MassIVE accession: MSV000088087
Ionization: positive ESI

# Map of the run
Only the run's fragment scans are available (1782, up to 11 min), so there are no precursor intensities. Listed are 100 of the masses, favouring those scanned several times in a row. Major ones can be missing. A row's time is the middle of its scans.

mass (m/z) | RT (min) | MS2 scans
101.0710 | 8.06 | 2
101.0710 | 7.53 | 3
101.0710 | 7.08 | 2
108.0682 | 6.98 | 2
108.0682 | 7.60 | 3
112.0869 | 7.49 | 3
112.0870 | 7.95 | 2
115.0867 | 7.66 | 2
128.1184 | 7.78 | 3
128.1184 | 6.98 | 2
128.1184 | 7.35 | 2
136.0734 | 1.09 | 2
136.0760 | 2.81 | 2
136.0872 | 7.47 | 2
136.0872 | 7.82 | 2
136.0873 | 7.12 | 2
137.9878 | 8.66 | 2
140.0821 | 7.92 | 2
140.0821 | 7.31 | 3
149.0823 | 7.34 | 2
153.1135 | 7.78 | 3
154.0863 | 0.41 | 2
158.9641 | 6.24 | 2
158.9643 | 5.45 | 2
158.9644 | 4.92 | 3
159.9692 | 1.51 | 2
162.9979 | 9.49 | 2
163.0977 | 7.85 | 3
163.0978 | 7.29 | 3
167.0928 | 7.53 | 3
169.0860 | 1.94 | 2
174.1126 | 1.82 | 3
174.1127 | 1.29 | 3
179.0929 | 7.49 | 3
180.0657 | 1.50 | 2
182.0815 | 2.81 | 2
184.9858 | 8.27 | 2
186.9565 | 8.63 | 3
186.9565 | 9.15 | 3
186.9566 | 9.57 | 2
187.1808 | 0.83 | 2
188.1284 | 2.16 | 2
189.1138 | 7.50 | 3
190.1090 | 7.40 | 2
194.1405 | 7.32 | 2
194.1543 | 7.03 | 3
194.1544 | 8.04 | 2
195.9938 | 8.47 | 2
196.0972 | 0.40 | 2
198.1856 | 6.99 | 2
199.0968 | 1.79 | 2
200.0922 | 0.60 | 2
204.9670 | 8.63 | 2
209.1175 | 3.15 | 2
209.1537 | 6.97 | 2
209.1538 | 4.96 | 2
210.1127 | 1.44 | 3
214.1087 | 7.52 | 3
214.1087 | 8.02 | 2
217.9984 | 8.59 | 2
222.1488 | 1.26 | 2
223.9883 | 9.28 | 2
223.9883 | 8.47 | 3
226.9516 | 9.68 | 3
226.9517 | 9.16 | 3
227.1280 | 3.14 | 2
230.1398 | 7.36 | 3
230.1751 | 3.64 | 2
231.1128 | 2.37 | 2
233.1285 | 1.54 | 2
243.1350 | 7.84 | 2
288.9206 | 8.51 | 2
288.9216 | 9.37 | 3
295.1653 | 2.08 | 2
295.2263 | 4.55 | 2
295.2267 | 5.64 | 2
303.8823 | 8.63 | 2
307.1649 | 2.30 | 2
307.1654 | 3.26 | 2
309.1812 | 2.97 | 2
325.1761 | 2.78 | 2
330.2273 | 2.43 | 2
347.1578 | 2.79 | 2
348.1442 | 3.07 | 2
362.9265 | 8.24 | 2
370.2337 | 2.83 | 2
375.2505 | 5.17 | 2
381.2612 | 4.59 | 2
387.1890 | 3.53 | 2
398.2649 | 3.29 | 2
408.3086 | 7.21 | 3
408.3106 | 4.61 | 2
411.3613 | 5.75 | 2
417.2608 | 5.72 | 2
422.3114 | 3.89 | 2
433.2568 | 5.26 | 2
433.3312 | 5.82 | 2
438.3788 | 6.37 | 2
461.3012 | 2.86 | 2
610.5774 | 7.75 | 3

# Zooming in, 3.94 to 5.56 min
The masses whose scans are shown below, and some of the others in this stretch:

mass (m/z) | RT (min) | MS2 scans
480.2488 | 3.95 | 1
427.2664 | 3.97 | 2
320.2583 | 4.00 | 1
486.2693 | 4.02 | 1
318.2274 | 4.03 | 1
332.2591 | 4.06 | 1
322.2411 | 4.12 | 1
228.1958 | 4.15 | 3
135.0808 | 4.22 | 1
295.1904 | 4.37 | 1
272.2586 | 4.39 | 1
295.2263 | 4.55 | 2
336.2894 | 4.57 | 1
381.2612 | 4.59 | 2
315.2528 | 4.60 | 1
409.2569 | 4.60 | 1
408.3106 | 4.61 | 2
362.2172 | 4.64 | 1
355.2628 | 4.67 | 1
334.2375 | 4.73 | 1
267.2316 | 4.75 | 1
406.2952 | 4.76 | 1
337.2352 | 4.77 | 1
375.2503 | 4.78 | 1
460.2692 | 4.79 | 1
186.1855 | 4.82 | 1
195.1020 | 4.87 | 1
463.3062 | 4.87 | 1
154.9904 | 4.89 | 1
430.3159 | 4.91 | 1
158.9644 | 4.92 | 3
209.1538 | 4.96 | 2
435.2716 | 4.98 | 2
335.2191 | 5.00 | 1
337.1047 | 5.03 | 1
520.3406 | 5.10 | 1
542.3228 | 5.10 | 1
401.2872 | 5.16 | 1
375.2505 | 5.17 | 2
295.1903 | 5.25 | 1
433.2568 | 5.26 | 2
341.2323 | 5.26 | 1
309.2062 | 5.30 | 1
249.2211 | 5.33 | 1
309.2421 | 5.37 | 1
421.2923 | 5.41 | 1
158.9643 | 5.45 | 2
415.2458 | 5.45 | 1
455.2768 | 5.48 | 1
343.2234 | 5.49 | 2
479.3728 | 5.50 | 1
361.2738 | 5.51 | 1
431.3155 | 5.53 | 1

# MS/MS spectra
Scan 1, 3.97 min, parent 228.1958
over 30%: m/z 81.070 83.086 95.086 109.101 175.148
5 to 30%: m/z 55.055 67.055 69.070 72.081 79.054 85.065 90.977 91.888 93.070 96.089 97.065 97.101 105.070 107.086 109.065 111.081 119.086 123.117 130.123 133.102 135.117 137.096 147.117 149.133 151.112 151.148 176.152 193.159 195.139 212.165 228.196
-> Ion formula C13H26NO2+; adduct and structure open. Class: Fatty Acyls.
Peak assignments:
- 55.055 C4H7+
- 67.055 C5H7+
- 69.070 C5H9+
- 72.081 C4H10N+
- 79.054 C6H7+
- 81.070 C6H9+
- 83.086 C6H11+
- 85.065 C5H9O+
- 93.070 C7H9+
- 95.086 C7H11+
- 97.065 C6H9O+
- 97.101 C7H13+
- 105.070 C8H9+
- 107.086 C8H11+
- 109.065 C7H9O+
- 109.101 C8H13+
- 111.081 C7H11O+
- 119.086 C9H11+
- 123.117 C9H15+
- 130.123 C7H16NO+
- 133.102 C10H13+
- 135.117 C10H15+
- 147.117 C11H15+
- 149.133 C11H17+
- 151.112 C10H15O+
- 151.148 C11H19+
- 175.148 C13H19+
- 193.159 C13H21O+
- 212.165 C12H22NO2+
- 228.196 precursor

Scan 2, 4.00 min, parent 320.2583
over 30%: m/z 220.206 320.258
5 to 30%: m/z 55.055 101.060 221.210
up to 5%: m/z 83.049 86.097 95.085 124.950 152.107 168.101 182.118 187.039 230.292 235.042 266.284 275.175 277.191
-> Ion formula C20H34NO2+; adduct and structure open.
Peak assignments:
- 55.055 C4H7+
- 83.049 C5H7O+
- 86.097 C5H12N+
- 101.060 C5H9O2+
- 152.107 C9H14NO+
- 182.118 C10H16NO2+
- 220.206 C15H26N+
- 320.258 precursor

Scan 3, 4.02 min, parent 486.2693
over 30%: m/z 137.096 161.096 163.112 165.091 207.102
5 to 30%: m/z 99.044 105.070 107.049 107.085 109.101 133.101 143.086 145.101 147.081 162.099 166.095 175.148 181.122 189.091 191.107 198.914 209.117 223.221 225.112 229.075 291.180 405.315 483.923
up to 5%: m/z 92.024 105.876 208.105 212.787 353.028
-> C24H40NO9+; most likely C24H36O9 as [M+NH4]+. No structure assigned.
Peak assignments:
- 99.044 C5H7O2+
- 105.070 C8H9+
- 107.049 C7H7O+
- 107.085 C8H11+
- 109.101 C8H13+
- 133.101 C10H13+
- 137.096 C9H13O+
- 143.086 C11H11+
- 145.101 C11H13+
- 147.081 C10H11O+
- 161.096 C11H13O+
- 163.112 C11H15O+
- 165.091 C10H13O2+
- 175.148 C13H19+
- 181.122 C11H17O2+
- 189.091 C12H13O2+
- 191.107 C12H15O2+
- 207.102 C12H15O3+
- 209.117 C12H17O3+
- 225.112 C12H17O4+
- 291.180 C14H27O6+

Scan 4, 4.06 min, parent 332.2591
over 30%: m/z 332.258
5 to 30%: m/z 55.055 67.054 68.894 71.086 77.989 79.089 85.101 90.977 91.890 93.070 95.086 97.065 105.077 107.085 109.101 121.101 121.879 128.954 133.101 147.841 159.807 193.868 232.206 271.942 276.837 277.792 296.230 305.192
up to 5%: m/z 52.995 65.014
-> Low-mass fragments fit 133.101 C10H13+, 121.101 C9H13+, 109.101 C8H13+, 107.085 C8H11+, 97.065 C6H9O+, 95.086 C7H11+, 93.070 C7H9+, 85.101 C6H13+, 71.086 C5H11+, 67.054 C5H7+, 55.055 C4H7+. No formula scored well. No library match.

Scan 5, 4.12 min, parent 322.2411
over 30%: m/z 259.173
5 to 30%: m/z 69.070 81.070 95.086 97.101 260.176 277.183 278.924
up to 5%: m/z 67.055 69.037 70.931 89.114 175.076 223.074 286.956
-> Best ion formula, uncertain: C16H36NO3S+.
Peak assignments:
- 67.055 C5H7+
- 69.070 C5H9+
- 81.070 C6H9+
- 95.086 C7H11+
- 97.101 C7H13+
- 259.173 C14H27O2S+
- 277.183 C14H29O3S+

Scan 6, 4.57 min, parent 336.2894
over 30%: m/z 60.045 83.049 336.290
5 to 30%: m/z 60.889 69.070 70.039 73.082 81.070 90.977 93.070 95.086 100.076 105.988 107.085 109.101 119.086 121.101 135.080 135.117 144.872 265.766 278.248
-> Ion formula C21H38NO2+; adduct and structure open.
Peak assignments:
- 60.045 C2H6NO+
- 69.070 C5H9+
- 81.070 C6H9+
- 83.049 C5H7O+
- 93.070 C7H9+
- 95.086 C7H11+
- 100.076 C5H10NO+
- 107.085 C8H11+
- 109.101 C8H13+
- 119.086 C9H11+
- 121.101 C9H13+
- 135.080 C9H11O+
- 135.117 C10H15+
- 278.248 C18H32NO+
- 336.290 precursor

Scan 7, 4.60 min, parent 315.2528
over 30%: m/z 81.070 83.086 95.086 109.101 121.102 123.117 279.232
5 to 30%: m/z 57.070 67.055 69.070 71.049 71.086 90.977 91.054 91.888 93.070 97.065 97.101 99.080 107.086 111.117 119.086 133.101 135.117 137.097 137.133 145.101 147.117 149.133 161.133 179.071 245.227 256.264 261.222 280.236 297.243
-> C18H35O4+; most likely C18H34O4 as [M+H]+. No structure assigned.
Structure candidates for C18H34O4 [M+H]+, most likely first:
- 18-hydroxy-(9,10)-epoxy-octadecanoate, O=C(O)CCCCCCCC1OC1CCCCCCCCO 10%
- none of these 90%
Peak assignments:
- 57.070 C4H9+
- 67.055 C5H7+
- 69.070 C5H9+
- 71.049 C4H7O+
- 71.086 C5H11+
- 81.070 C6H9+
- 83.086 C6H11+
- 91.054 C7H7+
- 93.070 C7H9+
- 95.086 C7H11+
- 97.065 C6H9O+
- 97.101 C7H13+
- 99.080 C6H11O+
- 107.086 C8H11+
- 109.101 C8H13+
- 111.117 C8H15+
- 119.086 C9H11+
- 121.102 C9H13+
- 123.117 C9H15+
- 133.101 C10H13+
- 135.117 C10H15+
- 137.097 C9H13O+
- 137.133 C10H17+
- 145.101 C11H13+
- 147.117 C11H15+
- 149.133 C11H17+
- 161.133 C12H17+
- 261.222 C18H29O+
- 279.232 C18H31O2+
- 297.243 C18H33O3+

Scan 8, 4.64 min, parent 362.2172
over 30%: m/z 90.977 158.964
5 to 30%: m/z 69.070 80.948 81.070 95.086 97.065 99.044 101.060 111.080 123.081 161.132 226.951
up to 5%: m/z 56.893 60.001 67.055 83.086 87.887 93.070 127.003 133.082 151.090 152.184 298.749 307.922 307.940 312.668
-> Best ion formula, uncertain: C17H32NO7+. The call may need more than this one scan. Some main peaks are unassigned, so the spectrum may be mixed.

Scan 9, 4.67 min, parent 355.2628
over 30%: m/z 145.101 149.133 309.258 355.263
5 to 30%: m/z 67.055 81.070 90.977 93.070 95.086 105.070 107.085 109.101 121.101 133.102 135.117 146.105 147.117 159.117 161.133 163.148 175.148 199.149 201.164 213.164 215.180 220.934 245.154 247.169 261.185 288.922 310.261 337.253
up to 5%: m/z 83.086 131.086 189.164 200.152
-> Ion formula C24H35O2+; adduct and structure open. Class: Steroids and steroid derivatives.
Peak assignments:
- 67.055 C5H7+
- 81.070 C6H9+
- 83.086 C6H11+
- 93.070 C7H9+
- 95.086 C7H11+
- 105.070 C8H9+
- 107.085 C8H11+
- 109.101 C8H13+
- 121.101 C9H13+
- 131.086 C10H11+
- 133.102 C10H13+
- 135.117 C10H15+
- 145.101 C11H13+
- 147.117 C11H15+
- 149.133 C11H17+
- 159.117 C12H15+
- 161.133 C12H17+
- 163.148 C12H19+
- 175.148 C13H19+
- 189.164 C14H21+
- 199.149 C15H19+
- 201.164 C15H21+
- 213.164 C16H21+
- 215.180 C16H23+
- 245.154 C16H21O2+
- 247.169 C16H23O2+
- 261.185 C17H25O2+
- 309.258 C23H33+
- 337.253 C24H33O+
- 355.263 precursor

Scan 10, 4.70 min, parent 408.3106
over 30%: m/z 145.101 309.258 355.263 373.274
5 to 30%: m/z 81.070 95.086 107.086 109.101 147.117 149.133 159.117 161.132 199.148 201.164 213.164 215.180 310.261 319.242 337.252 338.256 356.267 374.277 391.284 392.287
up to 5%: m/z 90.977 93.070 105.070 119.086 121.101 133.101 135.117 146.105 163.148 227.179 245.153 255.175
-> Level 3: C24H38O4 | [M+NH4]+ | 12-Ketolithocholic acid or isomer | C(CC(C)C1CCC2C3CCC4CC(O)CCC4(C)C3CC(=O)C12C)C(=O)O. Class: Steroids and steroid derivatives.
Peak assignments:
- 81.070 C6H9+
- 93.070 C7H9+
- 95.086 C7H11+
- 105.070 C8H9+
- 107.086 C8H11+
- 109.101 C8H13+
- 119.086 C9H11+
- 121.101 C9H13+
- 133.101 C10H13+
- 135.117 C10H15+
- 145.101 C11H13+
- 147.117 C11H15+
- 149.133 C11H17+
- 159.117 C12H15+
- 161.132 C12H17+
- 163.148 C12H19+
- 199.148 C15H19+
- 201.164 C15H21+
- 213.164 C16H21+
- 215.180 C16H23+
- 309.258 C23H33+
- 337.252 C24H33O+
- 355.263 C24H35O2+
- 373.274 C24H37O3+
- 391.284 C24H39O4+

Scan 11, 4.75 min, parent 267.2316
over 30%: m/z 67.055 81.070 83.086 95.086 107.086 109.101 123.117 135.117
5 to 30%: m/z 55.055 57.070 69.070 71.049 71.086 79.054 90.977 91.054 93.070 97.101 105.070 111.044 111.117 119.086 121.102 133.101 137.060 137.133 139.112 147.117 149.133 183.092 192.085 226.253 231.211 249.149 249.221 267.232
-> Ion formula C17H31O2+; adduct and structure open.
Peak assignments:
- 55.055 C4H7+
- 57.070 C4H9+
- 67.055 C5H7+
- 69.070 C5H9+
- 71.049 C4H7O+
- 71.086 C5H11+
- 79.054 C6H7+
- 81.070 C6H9+
- 83.086 C6H11+
- 91.054 C7H7+
- 93.070 C7H9+
- 95.086 C7H11+
- 97.101 C7H13+
- 105.070 C8H9+
- 107.086 C8H11+
- 109.101 C8H13+
- 111.044 C6H7O2+
- 111.117 C8H15+
- 119.086 C9H11+
- 121.102 C9H13+
- 123.117 C9H15+
- 133.101 C10H13+
- 135.117 C10H15+
- 137.133 C10H17+
- 139.112 C9H15O+
- 149.133 C11H17+
- 231.211 C17H27+
- 249.221 C17H29O+
- 267.232 precursor

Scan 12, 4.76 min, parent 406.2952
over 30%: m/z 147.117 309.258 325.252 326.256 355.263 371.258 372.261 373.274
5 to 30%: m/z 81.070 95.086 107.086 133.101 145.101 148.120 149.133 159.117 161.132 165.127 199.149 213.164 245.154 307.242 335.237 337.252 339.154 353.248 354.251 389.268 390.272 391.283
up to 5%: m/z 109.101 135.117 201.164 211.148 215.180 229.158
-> Ion formula C24H40NO4+; adduct and structure open. Class: Steroids and steroid derivatives.
Peak assignments:
- 81.070 C6H9+
- 95.086 C7H11+
- 107.086 C8H11+
- 109.101 C8H13+
- 133.101 C10H13+
- 135.117 C10H15+
- 145.101 C11H13+
- 147.117 C11H15+
- 149.133 C11H17+
- 159.117 C12H15+
- 161.132 C12H17+
- 165.127 C11H17O+
- 199.149 C15H19+
- 201.164 C15H21+
- 211.148 C16H19+
- 213.164 C16H21+
- 215.180 C16H23+
- 229.158 C16H21O+
- 245.154 C16H21O2+
- 307.242 C23H31+
- 309.258 C23H33+
- 325.252 C23H33O+
- 335.237 C24H31O+
- 353.248 C24H33O2+
- 371.258 C24H35O3+
- 389.268 C24H37O4+

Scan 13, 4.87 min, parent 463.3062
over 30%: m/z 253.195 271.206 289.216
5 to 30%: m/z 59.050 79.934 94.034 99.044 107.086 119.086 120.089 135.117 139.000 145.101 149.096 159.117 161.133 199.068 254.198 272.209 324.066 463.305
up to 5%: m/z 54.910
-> C27H43O6+; most likely C27H42O6 as [M+H]+. No structure assigned. Class: Steroids and steroid derivatives.
Peak assignments:
- 59.050 C3H7O+
- 99.044 C5H7O2+
- 107.086 C8H11+
- 119.086 C9H11+
- 135.117 C10H15+
- 145.101 C11H13+
- 149.096 C10H13O+
- 159.117 C12H15+
- 161.133 C12H17+
- 253.195 C19H25+
- 271.206 C19H27O+
- 289.216 C19H29O2+
- 463.305 precursor

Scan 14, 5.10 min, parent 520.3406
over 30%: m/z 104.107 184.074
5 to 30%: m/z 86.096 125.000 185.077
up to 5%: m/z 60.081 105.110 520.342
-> Fragments are those of a lysophosphatidylcholine. Mass fits LPC 18:2, C26H50NO7P, as [M+H]+.
Peak assignments:
- 60.081 C3H10N+
- 86.096 C5H12N+
- 104.107 C5H14NO+
- 125.000 C2H6O4P+
- 184.074 C5H15NO4P+
- 520.342 precursor

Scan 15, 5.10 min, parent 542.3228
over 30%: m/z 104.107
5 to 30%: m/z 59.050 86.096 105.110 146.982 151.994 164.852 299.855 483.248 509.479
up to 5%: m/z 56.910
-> Elutes with scan 14, and the two masses fit one molecule, C26H50NO7P, as [M+H]+ there and [M+Na]+ here. That would make the ion C26H50NNaO7P+.
Peak assignments:
- 59.050 C3H7O+
- 86.096 C5H12N+
- 104.107 C5H14NO+
- 146.982 C2H5NaO4P+
- 483.248 C23H41NaO7P+

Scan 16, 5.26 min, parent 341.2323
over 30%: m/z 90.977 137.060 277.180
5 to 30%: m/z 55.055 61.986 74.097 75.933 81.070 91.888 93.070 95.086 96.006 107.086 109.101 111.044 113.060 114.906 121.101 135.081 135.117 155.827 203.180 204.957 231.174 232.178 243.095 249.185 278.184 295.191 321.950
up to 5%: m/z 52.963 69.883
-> C19H33O5+; most likely C19H32O5 as [M+H]+. No structure assigned.
Structure candidates for C19H32O5 [M+H]+, most likely first:
- COC(=O)CCCCCCCCCCC1(OC)OC(=O)C(C)=C1C 25%
- CCOC(=O)CCCCCCCCCCC1(O)OC(=O)C(C)=C1C (in silico) 3%
- none of these 72%
Peak assignments:
- 55.055 C4H7+
- 81.070 C6H9+
- 93.070 C7H9+
- 95.086 C7H11+
- 107.086 C8H11+
- 109.101 C8H13+
- 111.044 C6H7O2+
- 113.060 C6H9O2+
- 121.101 C9H13+
- 135.081 C9H11O+
- 135.117 C10H15+
- 137.060 C8H9O2+
- 203.180 C15H23+
- 231.174 C16H23O+
- 249.185 C16H25O2+
- 277.180 C17H25O3+
- 295.191 C17H27O4+

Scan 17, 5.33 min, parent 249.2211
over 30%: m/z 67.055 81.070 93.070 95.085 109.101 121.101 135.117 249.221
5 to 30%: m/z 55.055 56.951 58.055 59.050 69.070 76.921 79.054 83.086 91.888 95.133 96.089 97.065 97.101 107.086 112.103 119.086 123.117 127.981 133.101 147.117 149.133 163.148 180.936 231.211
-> Ion formula C17H29O+; adduct and structure open.
Peak assignments:
- 55.055 C4H7+
- 59.050 C3H7O+
- 67.055 C5H7+
- 69.070 C5H9+
- 79.054 C6H7+
- 81.070 C6H9+
- 83.086 C6H11+
- 93.070 C7H9+
- 95.085 C7H11+
- 97.065 C6H9O+
- 97.101 C7H13+
- 107.086 C8H11+
- 109.101 C8H13+
- 119.086 C9H11+
- 121.101 C9H13+
- 123.117 C9H15+
- 133.101 C10H13+
- 135.117 C10H15+
- 147.117 C11H15+
- 149.133 C11H17+
- 163.148 C12H19+
- 231.211 C17H27+
- 249.221 precursor

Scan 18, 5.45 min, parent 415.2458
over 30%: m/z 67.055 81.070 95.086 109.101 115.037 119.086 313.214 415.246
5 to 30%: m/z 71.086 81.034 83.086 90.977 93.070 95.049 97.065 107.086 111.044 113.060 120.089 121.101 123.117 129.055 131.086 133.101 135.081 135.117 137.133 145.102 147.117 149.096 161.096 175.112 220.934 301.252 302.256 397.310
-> C23H36NaO5+; most likely C23H36O5 as [M+Na]+. No structure assigned.
Peak assignments:
- 67.055 C5H7+
- 71.086 C5H11+
- 81.034 C5H5O+
- 81.070 C6H9+
- 83.086 C6H11+
- 93.070 C7H9+
- 95.049 C6H7O+
- 95.086 C7H11+
- 97.065 C6H9O+
- 107.086 C8H11+
- 109.101 C8H13+
- 111.044 C6H7O2+
- 113.060 C6H9O2+
- 115.037 C3H8NaO3+
- 119.086 C9H11+
- 121.101 C9H13+
- 123.117 C9H15+
- 129.055 C6H9O3+
- 131.086 C10H11+
- 133.101 C10H13+
- 135.081 C9H11O+
- 135.117 C10H15+
- 137.133 C10H17+
- 145.102 C11H13+
- 147.117 C11H15+
- 149.096 C10H13O+
- 161.096 C11H13O+
- 175.112 C12H15O+
- 301.252 C21H33O+
- 313.214 C19H30NaO2+
- 415.246 precursor

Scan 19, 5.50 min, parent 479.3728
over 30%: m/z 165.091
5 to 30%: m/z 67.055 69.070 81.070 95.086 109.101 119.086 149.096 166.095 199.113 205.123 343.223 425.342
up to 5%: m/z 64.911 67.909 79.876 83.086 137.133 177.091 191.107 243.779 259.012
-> C29H51O5+; most likely C29H50O5 as [M+H]+. No structure assigned. Class: Prenol lipids.
Peak assignments:
- 67.055 C5H7+
- 69.070 C5H9+
- 81.070 C6H9+
- 83.086 C6H11+
- 95.086 C7H11+
- 109.101 C8H13+
- 119.086 C9H11+
- 137.133 C10H17+
- 149.096 C10H13O+
- 165.091 C10H13O2+
- 177.091 C11H13O2+
- 191.107 C12H15O2+
- 199.113 C14H15O+
- 205.123 C13H17O2+
- 425.342 C29H45O2+

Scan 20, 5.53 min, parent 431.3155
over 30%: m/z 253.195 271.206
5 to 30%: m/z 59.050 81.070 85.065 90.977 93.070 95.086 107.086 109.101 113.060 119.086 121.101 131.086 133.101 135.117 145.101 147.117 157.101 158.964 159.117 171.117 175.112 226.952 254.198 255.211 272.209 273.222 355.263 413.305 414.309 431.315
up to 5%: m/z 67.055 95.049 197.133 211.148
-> Ion formula C27H43O4+; adduct and structure open. Class: Steroids and steroid derivatives.
Peak assignments:
- 59.050 C3H7O+
- 67.055 C5H7+
- 81.070 C6H9+
- 85.065 C5H9O+
- 93.070 C7H9+
- 95.049 C6H7O+
- 95.086 C7H11+
- 107.086 C8H11+
- 109.101 C8H13+
- 113.060 C6H9O2+
- 119.086 C9H11+
- 121.101 C9H13+
- 131.086 C10H11+
- 133.101 C10H13+
- 135.117 C10H15+
- 145.101 C11H13+
- 147.117 C11H15+
- 157.101 C12H13+
- 159.117 C12H15+
- 171.117 C13H15+
- 175.112 C12H15O+
- 197.133 C15H17+
- 211.148 C16H19+
- 253.195 C19H25+
- 255.211 C19H27+
- 271.206 C19H27O+
- 273.222 C19H29O+
- 355.263 C24H35O2+
- 413.305 C27H41O3+
- 431.315 precursor

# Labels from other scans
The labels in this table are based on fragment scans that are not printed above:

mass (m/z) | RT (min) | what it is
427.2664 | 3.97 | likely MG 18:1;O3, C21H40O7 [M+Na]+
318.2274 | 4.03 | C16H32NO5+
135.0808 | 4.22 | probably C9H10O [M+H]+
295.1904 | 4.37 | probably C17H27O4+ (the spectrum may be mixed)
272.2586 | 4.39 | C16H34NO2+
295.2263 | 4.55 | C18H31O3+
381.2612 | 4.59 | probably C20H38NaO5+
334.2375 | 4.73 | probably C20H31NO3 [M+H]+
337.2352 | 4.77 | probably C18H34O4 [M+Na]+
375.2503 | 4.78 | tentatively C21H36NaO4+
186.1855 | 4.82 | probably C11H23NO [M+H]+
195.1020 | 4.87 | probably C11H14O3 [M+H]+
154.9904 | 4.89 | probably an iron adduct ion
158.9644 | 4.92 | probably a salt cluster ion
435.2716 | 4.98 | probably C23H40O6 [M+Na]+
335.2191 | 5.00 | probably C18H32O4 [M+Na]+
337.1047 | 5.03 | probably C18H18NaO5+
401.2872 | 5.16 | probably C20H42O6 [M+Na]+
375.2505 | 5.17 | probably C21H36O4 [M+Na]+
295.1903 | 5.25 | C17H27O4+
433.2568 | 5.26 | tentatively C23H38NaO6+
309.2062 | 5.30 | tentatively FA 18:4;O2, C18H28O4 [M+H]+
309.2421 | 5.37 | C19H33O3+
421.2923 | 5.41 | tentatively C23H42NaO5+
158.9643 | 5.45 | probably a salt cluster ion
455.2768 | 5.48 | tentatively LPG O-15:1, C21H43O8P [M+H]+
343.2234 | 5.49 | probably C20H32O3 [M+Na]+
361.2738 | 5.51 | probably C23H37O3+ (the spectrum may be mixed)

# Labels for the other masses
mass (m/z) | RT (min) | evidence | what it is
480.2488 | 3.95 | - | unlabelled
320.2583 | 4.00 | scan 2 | C20H34NO2+
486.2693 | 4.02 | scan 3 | probably C24H36O9 [M+NH4]+
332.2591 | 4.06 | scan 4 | unlabelled
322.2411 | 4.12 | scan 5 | tentatively C16H36NO3S+
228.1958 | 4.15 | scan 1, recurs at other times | C13H26NO2+ (perhaps background, or a peak's tail)
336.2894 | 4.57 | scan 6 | C21H38NO2+
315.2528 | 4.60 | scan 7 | probably C18H34O4 [M+H]+
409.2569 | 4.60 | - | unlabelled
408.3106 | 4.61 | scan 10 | tentatively 12-Ketolithocholic acid or an isomer, C24H38O4 [M+NH4]+
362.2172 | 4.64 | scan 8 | tentatively C17H32NO7+ (the spectrum may be mixed)
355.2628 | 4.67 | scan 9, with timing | probably [M+H-2H2O]+ of the molecule that gives 408.3106 (tentatively 12-Ketolithocholic acid or an isomer)
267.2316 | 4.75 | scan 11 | C17H31O2+
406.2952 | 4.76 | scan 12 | C24H40NO4+
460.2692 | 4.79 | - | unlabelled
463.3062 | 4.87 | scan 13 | probably C27H42O6 [M+H]+
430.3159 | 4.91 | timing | probably [M+NH4]+ of the molecule that gives 435.2716 (C23H40O6)
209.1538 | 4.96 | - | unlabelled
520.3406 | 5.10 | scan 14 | LPC 18:2, C26H50NO7P [M+H]+
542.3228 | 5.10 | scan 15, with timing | probably [M+Na]+ of the molecule that gives 520.3406 (LPC 18:2)
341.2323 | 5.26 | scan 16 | probably C19H32O5 [M+H]+
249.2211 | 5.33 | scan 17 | C17H29O+
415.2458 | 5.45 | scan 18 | probably C23H36O5 [M+Na]+
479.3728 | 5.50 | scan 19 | probably C29H50O5 [M+H]+
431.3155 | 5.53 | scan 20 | C27H43O4+

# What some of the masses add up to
- At 4.61 min, 2 masses probably come from one molecule, tentatively 12-Ketolithocholic acid or an isomer (C24H38O4): 408.3106 [M+NH4]+ and 355.2628 [M+H-2H2O]+.
- At 4.98 min, 2 masses probably come from one molecule, C23H40O6: 435.2716 [M+Na]+ and 430.3159 [M+NH4]+.
- At 5.10 min, 2 masses probably come from one molecule, LPC 18:2 (C26H50NO7P): 520.3406 [M+H]+ and 542.3228 [M+Na]+.